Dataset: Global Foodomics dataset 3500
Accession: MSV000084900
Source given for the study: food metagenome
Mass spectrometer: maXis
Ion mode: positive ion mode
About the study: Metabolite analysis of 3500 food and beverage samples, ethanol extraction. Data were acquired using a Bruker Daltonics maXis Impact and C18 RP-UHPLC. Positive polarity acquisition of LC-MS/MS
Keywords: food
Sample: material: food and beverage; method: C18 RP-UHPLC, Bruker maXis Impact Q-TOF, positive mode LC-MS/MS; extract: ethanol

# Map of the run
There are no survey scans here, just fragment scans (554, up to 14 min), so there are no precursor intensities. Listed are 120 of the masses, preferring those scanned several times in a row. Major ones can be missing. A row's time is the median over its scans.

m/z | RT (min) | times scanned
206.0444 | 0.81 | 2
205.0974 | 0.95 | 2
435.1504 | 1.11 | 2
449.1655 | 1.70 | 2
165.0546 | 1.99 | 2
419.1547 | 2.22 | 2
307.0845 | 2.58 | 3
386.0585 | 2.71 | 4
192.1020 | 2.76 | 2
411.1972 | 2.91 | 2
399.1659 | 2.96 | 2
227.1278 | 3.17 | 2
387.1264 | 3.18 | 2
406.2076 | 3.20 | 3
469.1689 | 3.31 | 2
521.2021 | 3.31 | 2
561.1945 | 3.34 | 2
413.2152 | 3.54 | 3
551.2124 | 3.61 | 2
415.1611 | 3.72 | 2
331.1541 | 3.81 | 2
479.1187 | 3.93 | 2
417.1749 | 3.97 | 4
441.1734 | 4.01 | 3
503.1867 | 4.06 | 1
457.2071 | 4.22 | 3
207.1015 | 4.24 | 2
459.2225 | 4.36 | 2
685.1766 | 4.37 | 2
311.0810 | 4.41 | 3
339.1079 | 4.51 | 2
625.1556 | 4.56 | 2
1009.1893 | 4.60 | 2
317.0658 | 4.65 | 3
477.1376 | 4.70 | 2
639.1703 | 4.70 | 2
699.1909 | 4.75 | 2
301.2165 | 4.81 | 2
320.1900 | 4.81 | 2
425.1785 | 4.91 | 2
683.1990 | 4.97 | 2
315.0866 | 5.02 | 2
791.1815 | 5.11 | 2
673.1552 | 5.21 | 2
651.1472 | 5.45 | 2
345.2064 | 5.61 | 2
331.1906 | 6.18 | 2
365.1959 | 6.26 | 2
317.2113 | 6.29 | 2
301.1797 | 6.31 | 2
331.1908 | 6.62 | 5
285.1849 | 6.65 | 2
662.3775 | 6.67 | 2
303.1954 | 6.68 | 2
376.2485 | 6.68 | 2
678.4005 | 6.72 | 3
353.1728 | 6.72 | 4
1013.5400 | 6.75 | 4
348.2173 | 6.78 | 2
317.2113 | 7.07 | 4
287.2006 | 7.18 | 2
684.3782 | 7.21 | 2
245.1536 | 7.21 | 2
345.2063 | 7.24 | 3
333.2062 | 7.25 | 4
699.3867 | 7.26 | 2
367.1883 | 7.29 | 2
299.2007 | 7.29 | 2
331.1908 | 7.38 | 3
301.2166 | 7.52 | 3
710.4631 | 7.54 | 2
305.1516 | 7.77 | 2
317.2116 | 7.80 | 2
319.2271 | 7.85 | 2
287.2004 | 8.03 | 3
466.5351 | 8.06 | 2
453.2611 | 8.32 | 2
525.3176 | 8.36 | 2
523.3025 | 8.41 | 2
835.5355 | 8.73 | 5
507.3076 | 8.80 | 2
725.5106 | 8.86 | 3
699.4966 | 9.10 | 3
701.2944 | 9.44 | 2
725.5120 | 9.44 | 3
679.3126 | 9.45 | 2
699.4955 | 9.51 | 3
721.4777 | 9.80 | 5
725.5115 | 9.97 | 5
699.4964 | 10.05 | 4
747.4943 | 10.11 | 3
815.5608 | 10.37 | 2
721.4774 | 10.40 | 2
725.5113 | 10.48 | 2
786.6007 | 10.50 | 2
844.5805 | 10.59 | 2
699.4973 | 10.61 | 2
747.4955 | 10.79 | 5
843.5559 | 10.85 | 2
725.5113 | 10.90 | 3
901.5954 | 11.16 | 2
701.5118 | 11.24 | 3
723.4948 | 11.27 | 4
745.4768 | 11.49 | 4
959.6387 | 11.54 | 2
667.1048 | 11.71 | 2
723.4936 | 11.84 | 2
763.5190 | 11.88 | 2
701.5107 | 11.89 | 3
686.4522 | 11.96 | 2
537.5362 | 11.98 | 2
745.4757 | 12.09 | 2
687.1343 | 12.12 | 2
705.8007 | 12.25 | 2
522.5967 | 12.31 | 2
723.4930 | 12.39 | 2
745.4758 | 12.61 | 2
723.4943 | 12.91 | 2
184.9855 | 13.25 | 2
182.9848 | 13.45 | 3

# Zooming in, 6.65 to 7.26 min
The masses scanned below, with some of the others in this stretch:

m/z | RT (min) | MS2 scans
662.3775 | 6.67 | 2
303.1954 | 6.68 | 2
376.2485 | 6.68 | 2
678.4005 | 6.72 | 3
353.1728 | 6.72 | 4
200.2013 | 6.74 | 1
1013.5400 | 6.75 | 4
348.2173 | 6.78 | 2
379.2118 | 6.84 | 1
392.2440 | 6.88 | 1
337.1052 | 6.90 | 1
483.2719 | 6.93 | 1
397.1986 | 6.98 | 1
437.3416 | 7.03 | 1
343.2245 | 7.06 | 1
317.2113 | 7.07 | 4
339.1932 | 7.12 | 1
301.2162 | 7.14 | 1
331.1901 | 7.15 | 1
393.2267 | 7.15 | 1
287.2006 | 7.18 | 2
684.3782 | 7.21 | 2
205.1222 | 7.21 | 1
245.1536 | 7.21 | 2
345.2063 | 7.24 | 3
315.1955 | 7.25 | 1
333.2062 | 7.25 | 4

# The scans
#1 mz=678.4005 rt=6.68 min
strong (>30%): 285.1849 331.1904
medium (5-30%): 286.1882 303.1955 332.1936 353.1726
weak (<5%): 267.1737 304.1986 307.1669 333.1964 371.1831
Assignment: Ion C40H56NO8+, likely [2M+NH4]+ of C20H26O4; structure open. This ion alone may not settle the call. Confidence 0.75.
Assigned peaks:
- 331.1904 = C20H27O4+
- 303.1955 = C19H27O3+
- 285.1849 = C19H25O2+
- 267.1737 = C19H23O+

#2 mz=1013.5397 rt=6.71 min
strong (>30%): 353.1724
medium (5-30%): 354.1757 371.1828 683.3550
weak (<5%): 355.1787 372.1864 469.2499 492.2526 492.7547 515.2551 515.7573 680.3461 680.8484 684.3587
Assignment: Tentative composition C48H87O18P2+. This ion alone may not settle the call. Confidence 0.54.
Assigned peaks:
- 371.1828 = C15H32O8P+
- 353.1724 = C15H30O7P+

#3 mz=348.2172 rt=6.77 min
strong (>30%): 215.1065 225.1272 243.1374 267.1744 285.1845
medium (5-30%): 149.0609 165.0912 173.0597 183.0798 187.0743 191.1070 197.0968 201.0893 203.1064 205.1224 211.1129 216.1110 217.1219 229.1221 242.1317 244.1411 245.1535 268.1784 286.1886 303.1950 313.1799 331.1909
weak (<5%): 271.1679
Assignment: Appears at about the same time as scan 1, and together they fit one molecule, C20H26O4, as [2M+NH4]+ there and [M+NH4]+ here. [M+NH4]+ of C20H26O4; probably Carnosol, CC(C)c1cc2c(c(O)c1O)C13CCCC(C)(C)C1CC2OC3=O or a near isomer. Confidence 0.80.
Assigned peaks:
- 331.1909 = C20H27O4+
- 313.1799 = C20H25O3+
- 303.1950 = C19H27O3+
- 285.1845 = C19H25O2+
- 267.1744 = C19H23O+
- 245.1535 = C16H21O2+
- 243.1374 = C16H19O2+
- 229.1221 = C15H17O2+
- 217.1219 = C14H17O2+
- 215.1065 = C14H15O2+
- 205.1224 = C13H17O2+
- 203.1064 = C13H15O2+
- 191.1070 = C12H15O2+
- 183.0798 = C13H11O+
- 173.0597 = C11H9O2+
- 165.0912 = C10H13O2+
Possible structures for C20H26O4 [M+NH4]+ (probability):
- 49% Carnosol, CC(C)c1cc2c(c(O)c1O)C13CCCC(C)(C)C1CC2OC3=O
- 12% CC(C)c1cc(O)c2c(c1O)C1CC3C(C)(C)CCCC23C(=O)O1
- 5% CC(C)c1c(O)cc2c(c1O)C1CC3C(C)(C)CCCC23C(=O)O1
- 34% not listed

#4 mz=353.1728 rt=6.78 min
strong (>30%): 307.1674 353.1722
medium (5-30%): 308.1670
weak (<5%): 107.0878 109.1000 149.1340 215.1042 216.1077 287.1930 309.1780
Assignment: Elutes with scan 3, and the two masses fit one molecule, C20H26O4, as [M+NH4]+ there and [M+Na]+ here. So this ion is probably C20H26NaO4+.
Assigned peaks:
- 353.1722 = C20H26NaO4+ (precursor)
- 307.1674 = C19H24NaO2+

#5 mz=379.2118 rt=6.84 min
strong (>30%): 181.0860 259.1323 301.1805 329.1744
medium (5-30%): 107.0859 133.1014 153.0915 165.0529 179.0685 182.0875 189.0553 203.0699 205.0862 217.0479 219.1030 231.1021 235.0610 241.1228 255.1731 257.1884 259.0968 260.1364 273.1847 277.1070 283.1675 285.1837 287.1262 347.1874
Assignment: Tentative composition C21H31O6+. Confidence 0.54.
Assigned peaks:
- 329.1744 = C20H25O4+
- 301.1805 = C19H25O3+
- 277.1070 = C15H17O5+
- 273.1847 = C18H25O2+
- 259.1323 = C16H19O3+
- 235.0610 = C12H11O5+
- 231.1021 = C14H15O3+
- 205.0862 = C12H13O3+
- 203.0699 = C12H11O3+
- 189.0553 = C11H9O3+
- 181.0860 = C10H13O3+
- 153.0915 = C9H13O2+
- 133.1014 = C10H13+
- 107.0859 = C8H11+

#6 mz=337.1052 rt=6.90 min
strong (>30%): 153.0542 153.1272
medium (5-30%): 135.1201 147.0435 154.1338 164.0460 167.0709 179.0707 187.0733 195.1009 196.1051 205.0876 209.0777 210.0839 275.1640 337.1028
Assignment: Small ions: 167.0709 C9H11O3+, 153.1272 C10H17O+. Formula candidates: C18H18NaO5+ 0.20. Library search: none.

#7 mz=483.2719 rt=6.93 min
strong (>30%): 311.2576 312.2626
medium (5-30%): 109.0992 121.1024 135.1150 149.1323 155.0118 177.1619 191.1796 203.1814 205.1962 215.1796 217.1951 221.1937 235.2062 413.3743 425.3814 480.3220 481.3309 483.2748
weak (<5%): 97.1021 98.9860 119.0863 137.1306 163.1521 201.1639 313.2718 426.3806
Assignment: A weak lead: LPG 16:1, C22H43O9P, [M+H]+. A better scan would help confirm this. Confidence 0.53.
Assigned peaks:
- 483.2748 = C22H44O9P+ (precursor)
- 311.2576 = C19H35O3+
- 235.2062 = C16H27O+
- 217.1951 = C16H25+
- 215.1796 = C16H23+
- 201.1639 = C15H21+
- 191.1796 = C14H23+
- 149.1323 = C11H17+
- 119.0863 = C9H11+
- 97.1021 = C7H13+

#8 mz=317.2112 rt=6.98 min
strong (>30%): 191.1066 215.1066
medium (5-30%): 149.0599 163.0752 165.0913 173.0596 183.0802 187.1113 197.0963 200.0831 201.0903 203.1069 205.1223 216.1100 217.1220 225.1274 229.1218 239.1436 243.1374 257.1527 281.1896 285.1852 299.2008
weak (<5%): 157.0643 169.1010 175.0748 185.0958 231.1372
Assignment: Ion formula C20H29O3+; adduct and structure open. Confidence 1.00. Class: Prenol lipids.
Assigned peaks:
- 299.2008 = C20H27O2+
- 285.1852 = C19H25O2+
- 281.1896 = C20H25O+
- 257.1527 = C17H21O2+
- 243.1374 = C16H19O2+
- 239.1436 = C17H19O+
- 231.1372 = C15H19O2+
- 229.1218 = C15H17O2+
- 217.1220 = C14H17O2+
- 215.1066 = C14H15O2+
- 205.1223 = C13H17O2+
- 203.1069 = C13H15O2+
- 201.0903 = C13H13O2+
- 191.1066 = C12H15O2+
- 187.1113 = C13H15O+
- 185.0958 = C13H13O+
- 175.0748 = C11H11O2+
- 173.0596 = C11H9O2+
- 169.1010 = C13H13+
- 165.0913 = C10H13O2+
- 163.0752 = C10H11O2+
- 157.0643 = C11H9O+
- 149.0599 = C9H9O2+

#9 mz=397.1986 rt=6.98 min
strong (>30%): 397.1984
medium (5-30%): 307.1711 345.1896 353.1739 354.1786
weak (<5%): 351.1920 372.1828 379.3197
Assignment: Tentative composition C22H30NaO5+. A better scan would help confirm this.

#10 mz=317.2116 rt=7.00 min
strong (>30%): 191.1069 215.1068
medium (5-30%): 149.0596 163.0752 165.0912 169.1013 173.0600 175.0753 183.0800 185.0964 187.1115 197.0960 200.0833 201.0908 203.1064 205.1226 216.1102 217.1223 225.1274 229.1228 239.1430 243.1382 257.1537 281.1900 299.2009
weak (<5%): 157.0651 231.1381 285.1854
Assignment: Ion formula C20H29O3+; adduct and structure open. Confidence 1.00. Class: Prenol lipids.
Assigned peaks:
- 299.2009 = C20H27O2+
- 285.1854 = C19H25O2+
- 281.1900 = C20H25O+
- 257.1537 = C17H21O2+
- 243.1382 = C16H19O2+
- 239.1430 = C17H19O+
- 231.1381 = C15H19O2+
- 229.1228 = C15H17O2+
- 217.1223 = C14H17O2+
- 215.1068 = C14H15O2+
- 205.1226 = C13H17O2+
- 203.1064 = C13H15O2+
- 201.0908 = C13H13O2+
- 200.0833 = C13H12O2+•
- 191.1069 = C12H15O2+
- 187.1115 = C13H15O+
- 185.0964 = C13H13O+
- 175.0753 = C11H11O2+
- 173.0600 = C11H9O2+
- 169.1013 = C13H13+
- 165.0912 = C10H13O2+
- 163.0752 = C10H11O2+
- 157.0651 = C11H9O+
- 149.0596 = C9H9O2+

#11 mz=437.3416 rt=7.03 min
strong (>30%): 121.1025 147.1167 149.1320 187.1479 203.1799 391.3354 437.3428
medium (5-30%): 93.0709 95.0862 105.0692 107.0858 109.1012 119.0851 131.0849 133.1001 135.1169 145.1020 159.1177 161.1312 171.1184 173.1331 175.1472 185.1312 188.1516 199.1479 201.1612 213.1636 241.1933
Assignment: Ion formula C30H45O2+; adduct and structure open. Confidence 0.99. Class: Prenol lipids.
Assigned peaks:
- 437.3428 = C30H45O2+ (precursor)
- 391.3354 = C29H43+
- 213.1636 = C16H21+
- 203.1799 = C15H23+
- 199.1479 = C15H19+
- 187.1479 = C14H19+
- 175.1472 = C13H19+
- 173.1331 = C13H17+
- 159.1177 = C12H15+
- 149.1320 = C11H17+
- 147.1167 = C11H15+
- 145.1020 = C11H13+
- 135.1169 = C10H15+
- 131.0849 = C10H11+
- 119.0851 = C9H11+
- 109.1012 = C8H13+
- 107.0858 = C8H11+
- 105.0692 = C8H9+
- 95.0862 = C7H11+

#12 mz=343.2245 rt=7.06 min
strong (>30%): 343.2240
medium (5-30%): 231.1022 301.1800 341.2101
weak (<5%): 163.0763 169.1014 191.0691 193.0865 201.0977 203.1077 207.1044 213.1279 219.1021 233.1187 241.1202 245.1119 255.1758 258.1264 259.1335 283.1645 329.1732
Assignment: Tentative composition C20H32NaO3+. This ion alone may not settle the call.

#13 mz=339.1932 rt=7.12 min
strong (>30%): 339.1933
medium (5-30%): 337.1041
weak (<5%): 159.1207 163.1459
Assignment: Tentative composition C20H28NaO3+.

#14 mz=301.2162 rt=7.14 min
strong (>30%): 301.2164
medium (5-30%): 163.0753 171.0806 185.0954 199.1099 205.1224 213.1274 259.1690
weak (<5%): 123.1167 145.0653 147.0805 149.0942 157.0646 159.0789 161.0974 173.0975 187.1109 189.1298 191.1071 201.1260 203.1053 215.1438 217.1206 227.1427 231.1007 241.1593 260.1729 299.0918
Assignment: Ion C20H29O2+, likely [M+H]+ of C20H28O2; structure open. Confidence 0.75. Class: Prenol lipids.
Assigned peaks:
- 301.2164 = C20H29O2+ (precursor)
- 259.1690 = C17H23O2+
- 241.1593 = C17H21O+
- 227.1427 = C16H19O+
- 215.1438 = C15H19O+
- 213.1274 = C15H17O+
- 205.1224 = C13H17O2+
- 191.1071 = C12H15O2+
- 187.1109 = C13H15O+
- 185.0954 = C13H13O+
- 171.0806 = C12H11O+
- 163.0753 = C10H11O2+
- 157.0646 = C11H9O+
- 147.0805 = C10H11O+
- 145.0653 = C10H9O+
- 123.1167 = C9H15+
Possible structures for C20H28O2 [M+H]+ (probability):
- 18% Sugiol, CC(C)c1cc2c(cc1O)C1(C)CCCC(C)(C)C1CC2=O
- 9% CC(C)c1cc2c(cc1O)C(=O)CC1C(C)(C)CCCC21C
- 8% CC(C)c1c(O)ccc2c1CC(=O)C1C(C)(C)CCCC21C
- 5% CC(C)c1c(O)ccc2c1CC1OCC3(C)CCCC2(C)C13
- 60% not listed

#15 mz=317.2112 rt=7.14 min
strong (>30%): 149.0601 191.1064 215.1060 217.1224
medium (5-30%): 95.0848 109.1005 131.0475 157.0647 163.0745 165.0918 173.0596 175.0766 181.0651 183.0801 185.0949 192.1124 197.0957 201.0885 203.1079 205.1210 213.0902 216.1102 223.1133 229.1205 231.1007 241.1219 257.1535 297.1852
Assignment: Ion formula C20H29O3+; adduct and structure open. Confidence 1.00. Class: Prenol lipids.
Assigned peaks:
- 257.1535 = C17H21O2+
- 231.1007 = C14H15O3+
- 217.1224 = C14H17O2+
- 215.1060 = C14H15O2+
- 191.1064 = C12H15O2+
- 173.0596 = C11H9O2+
- 165.0918 = C10H13O2+
- 163.0745 = C10H11O2+
- 157.0647 = C11H9O+
- 149.0601 = C9H9O2+
- 109.1005 = C8H13+
- 95.0848 = C7H11+

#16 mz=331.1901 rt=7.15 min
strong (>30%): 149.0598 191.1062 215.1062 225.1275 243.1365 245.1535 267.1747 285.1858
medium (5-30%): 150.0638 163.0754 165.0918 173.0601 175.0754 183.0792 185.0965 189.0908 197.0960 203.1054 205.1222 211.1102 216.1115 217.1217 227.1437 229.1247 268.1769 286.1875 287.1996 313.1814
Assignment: [M+H]+ of C20H26O4. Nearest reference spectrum carnosol, CC(C)c1cc2c(c(O)c1O)C13CCCC(C)(C)C1CC2OC3=O; the fit is partial, so an isomer is as likely. Belongs to Prenol lipids.
Assigned peaks:
- 285.1858 = C19H25O2+
- 267.1747 = C19H23O+
- 245.1535 = C16H21O2+
- 225.1275 = C16H17O+
- 217.1217 = C14H17O2+
- 215.1062 = C14H15O2+
- 205.1222 = C13H17O2+
- 197.0960 = C14H13O+
- 191.1062 = C12H15O2+
- 189.0908 = C12H13O2+
- 175.0754 = C11H11O2+
- 173.0601 = C11H9O2+
- 165.0918 = C10H13O2+
- 149.0598 = C9H9O2+

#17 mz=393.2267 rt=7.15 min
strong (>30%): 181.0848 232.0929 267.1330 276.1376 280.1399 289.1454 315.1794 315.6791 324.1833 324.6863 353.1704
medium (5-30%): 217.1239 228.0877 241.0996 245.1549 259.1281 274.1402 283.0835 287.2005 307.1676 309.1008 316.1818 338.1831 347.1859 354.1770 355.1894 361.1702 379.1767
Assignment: Tentative composition C22H33O6+. A better scan would help confirm this. Much of the strong signal is not assigned to this ion.

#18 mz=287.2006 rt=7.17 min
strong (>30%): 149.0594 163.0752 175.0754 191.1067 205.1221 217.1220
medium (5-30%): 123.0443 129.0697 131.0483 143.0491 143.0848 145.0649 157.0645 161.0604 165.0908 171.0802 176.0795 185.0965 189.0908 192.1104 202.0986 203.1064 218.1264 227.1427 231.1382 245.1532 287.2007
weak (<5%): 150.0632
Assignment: Ion formula C19H27O2+; adduct and structure open. Confidence 1.00. Class: Prenol lipids.
Assigned peaks:
- 287.2007 = C19H27O2+ (precursor)
- 245.1532 = C16H21O2+
- 231.1382 = C15H19O2+
- 227.1427 = C16H19O+
- 217.1220 = C14H17O2+
- 205.1221 = C13H17O2+
- 203.1064 = C13H15O2+
- 191.1067 = C12H15O2+
- 189.0908 = C12H13O2+
- 185.0965 = C13H13O+
- 175.0754 = C11H11O2+
- 171.0802 = C12H11O+
- 165.0908 = C10H13O2+
- 163.0752 = C10H11O2+
- 161.0604 = C10H9O2+
- 157.0645 = C11H9O+
- 149.0594 = C9H9O2+
- 145.0649 = C10H9O+
- 143.0848 = C11H11+
- 143.0491 = C10H7O+
- 131.0483 = C9H7O+
- 129.0697 = C10H9+
- 123.0443 = C7H7O2+

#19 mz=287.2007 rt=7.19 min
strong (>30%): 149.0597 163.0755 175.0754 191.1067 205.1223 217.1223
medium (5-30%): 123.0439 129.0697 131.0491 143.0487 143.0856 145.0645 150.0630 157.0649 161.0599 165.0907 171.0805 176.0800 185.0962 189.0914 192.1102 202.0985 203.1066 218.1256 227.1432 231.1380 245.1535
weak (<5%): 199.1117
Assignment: Ion formula C19H27O2+; adduct and structure open. Confidence 1.00. Class: Prenol lipids.
Assigned peaks:
- 245.1535 = C16H21O2+
- 231.1380 = C15H19O2+
- 227.1432 = C16H19O+
- 217.1223 = C14H17O2+
- 205.1223 = C13H17O2+
- 203.1066 = C13H15O2+
- 199.1117 = C14H15O+
- 191.1067 = C12H15O2+
- 189.0914 = C12H13O2+
- 185.0962 = C13H13O+
- 175.0754 = C11H11O2+
- 171.0805 = C12H11O+
- 165.0907 = C10H13O2+
- 163.0755 = C10H11O2+
- 161.0599 = C10H9O2+
- 157.0649 = C11H9O+
- 149.0597 = C9H9O2+
- 145.0645 = C10H9O+
- 143.0856 = C11H11+
- 143.0487 = C10H7O+
- 131.0491 = C9H7O+
- 129.0697 = C10H9+
- 123.0439 = C7H7O2+

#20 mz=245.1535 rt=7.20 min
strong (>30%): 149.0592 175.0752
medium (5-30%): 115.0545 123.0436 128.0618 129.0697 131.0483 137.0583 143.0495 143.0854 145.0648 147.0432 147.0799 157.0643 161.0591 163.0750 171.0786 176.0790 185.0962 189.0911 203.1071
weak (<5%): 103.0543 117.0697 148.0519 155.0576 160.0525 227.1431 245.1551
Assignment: Ion formula C16H21O2+; adduct and structure open. Confidence 0.99.
Assigned peaks:
- 245.1551 = C16H21O2+ (precursor)
- 203.1071 = C13H15O2+
- 189.0911 = C12H13O2+
- 185.0962 = C13H13O+
- 175.0752 = C11H11O2+
- 163.0750 = C10H11O2+
- 161.0591 = C10H9O2+
- 157.0643 = C11H9O+
- 149.0592 = C9H9O2+
- 147.0799 = C10H11O+
- 147.0432 = C9H7O2+
- 145.0648 = C10H9O+
- 143.0854 = C11H11+
- 143.0495 = C10H7O+
- 131.0483 = C9H7O+
- 129.0697 = C10H9+
- 128.0618 = C10H8+•
- 123.0436 = C7H7O2+
- 115.0545 = C9H7+
- 103.0543 = C8H7+

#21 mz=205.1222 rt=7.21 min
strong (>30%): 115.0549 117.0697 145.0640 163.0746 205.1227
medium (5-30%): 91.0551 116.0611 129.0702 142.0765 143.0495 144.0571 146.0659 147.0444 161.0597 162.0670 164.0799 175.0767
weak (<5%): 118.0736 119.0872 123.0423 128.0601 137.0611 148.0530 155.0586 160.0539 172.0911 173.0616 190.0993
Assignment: Ion formula C13H17O2+; adduct and structure open. Possibly formed in the source. Confidence 0.99.
Assigned peaks:
- 205.1227 = C13H17O2+ (precursor)
- 163.0746 = C10H11O2+
- 162.0670 = C10H10O2+•
- 161.0597 = C10H9O2+
- 147.0444 = C9H7O2+
- 145.0640 = C10H9O+
- 144.0571 = C10H8O+•
- 143.0495 = C10H7O+
- 129.0702 = C10H9+
- 117.0697 = C9H9+
- 115.0549 = C9H7+
- 91.0551 = C7H7+

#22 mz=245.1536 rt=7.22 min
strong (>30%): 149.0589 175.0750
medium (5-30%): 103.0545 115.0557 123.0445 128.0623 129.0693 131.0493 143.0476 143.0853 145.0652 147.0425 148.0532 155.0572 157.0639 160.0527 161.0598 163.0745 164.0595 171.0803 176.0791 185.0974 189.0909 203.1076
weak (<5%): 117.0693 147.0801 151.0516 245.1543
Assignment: Ion formula C16H21O2+; adduct and structure open. Confidence 0.99.
Assigned peaks:
- 245.1543 = C16H21O2+ (precursor)
- 203.1076 = C13H15O2+
- 189.0909 = C12H13O2+
- 175.0750 = C11H11O2+
- 171.0803 = C12H11O+
- 163.0745 = C10H11O2+
- 161.0598 = C10H9O2+
- 157.0639 = C11H9O+
- 149.0589 = C9H9O2+
- 147.0801 = C10H11O+
- 145.0652 = C10H9O+
- 143.0853 = C11H11+
- 131.0493 = C9H7O+
- 129.0693 = C10H9+
- 128.0623 = C10H8+•
- 123.0445 = C7H7O2+
- 117.0693 = C9H9+
- 103.0545 = C8H7+

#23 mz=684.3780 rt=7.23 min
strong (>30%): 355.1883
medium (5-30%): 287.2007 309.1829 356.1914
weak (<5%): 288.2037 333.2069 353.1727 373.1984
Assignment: Formula candidates: C29H59NNaO15+ 0.22. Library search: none.

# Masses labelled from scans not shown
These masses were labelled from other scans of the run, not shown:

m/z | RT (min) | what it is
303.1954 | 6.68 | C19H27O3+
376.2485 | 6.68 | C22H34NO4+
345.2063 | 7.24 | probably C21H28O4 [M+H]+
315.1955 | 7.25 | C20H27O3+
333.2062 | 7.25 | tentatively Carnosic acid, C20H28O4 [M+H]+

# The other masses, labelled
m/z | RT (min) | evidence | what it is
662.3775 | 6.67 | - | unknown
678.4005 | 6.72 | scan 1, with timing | probably [2M+NH4]+ of the molecule that gives 348.2173 (likely Carnosol or an isomer)
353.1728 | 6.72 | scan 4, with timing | probably [M+Na]+ of the molecule that gives 348.2173 (likely Carnosol or an isomer)
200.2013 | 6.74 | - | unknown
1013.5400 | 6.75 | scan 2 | tentatively C48H87O18P2+
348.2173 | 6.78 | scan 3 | likely Carnosol or an isomer, C20H26O4 [M+NH4]+
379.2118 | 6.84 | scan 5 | tentatively C21H31O6+
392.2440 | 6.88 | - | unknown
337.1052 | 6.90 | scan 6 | unknown
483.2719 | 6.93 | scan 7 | tentatively LPG 16:1, C22H43O9P [M+H]+
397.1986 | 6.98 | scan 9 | tentatively C22H30NaO5+
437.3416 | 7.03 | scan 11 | C30H45O2+
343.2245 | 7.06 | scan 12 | tentatively C20H32NaO3+
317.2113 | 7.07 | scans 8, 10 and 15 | C20H29O3+
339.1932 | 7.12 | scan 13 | tentatively C20H28NaO3+
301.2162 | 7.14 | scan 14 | probably C20H28O2 [M+H]+
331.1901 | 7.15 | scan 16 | tentatively carnosol or an isomer, C20H26O4 [M+H]+
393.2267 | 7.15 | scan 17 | tentatively C22H33O6+ (the spectrum may be mixed)
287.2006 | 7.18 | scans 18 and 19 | C19H27O2+
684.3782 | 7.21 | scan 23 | unknown
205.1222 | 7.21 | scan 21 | C13H17O2+
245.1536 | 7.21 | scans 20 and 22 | C16H21O2+

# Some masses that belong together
- At 6.78 min, 3 masses probably come from one molecule, likely Carnosol or an isomer (C20H26O4): 348.2173 [M+NH4]+, 353.1728 [M+Na]+ and 678.4005 [2M+NH4]+.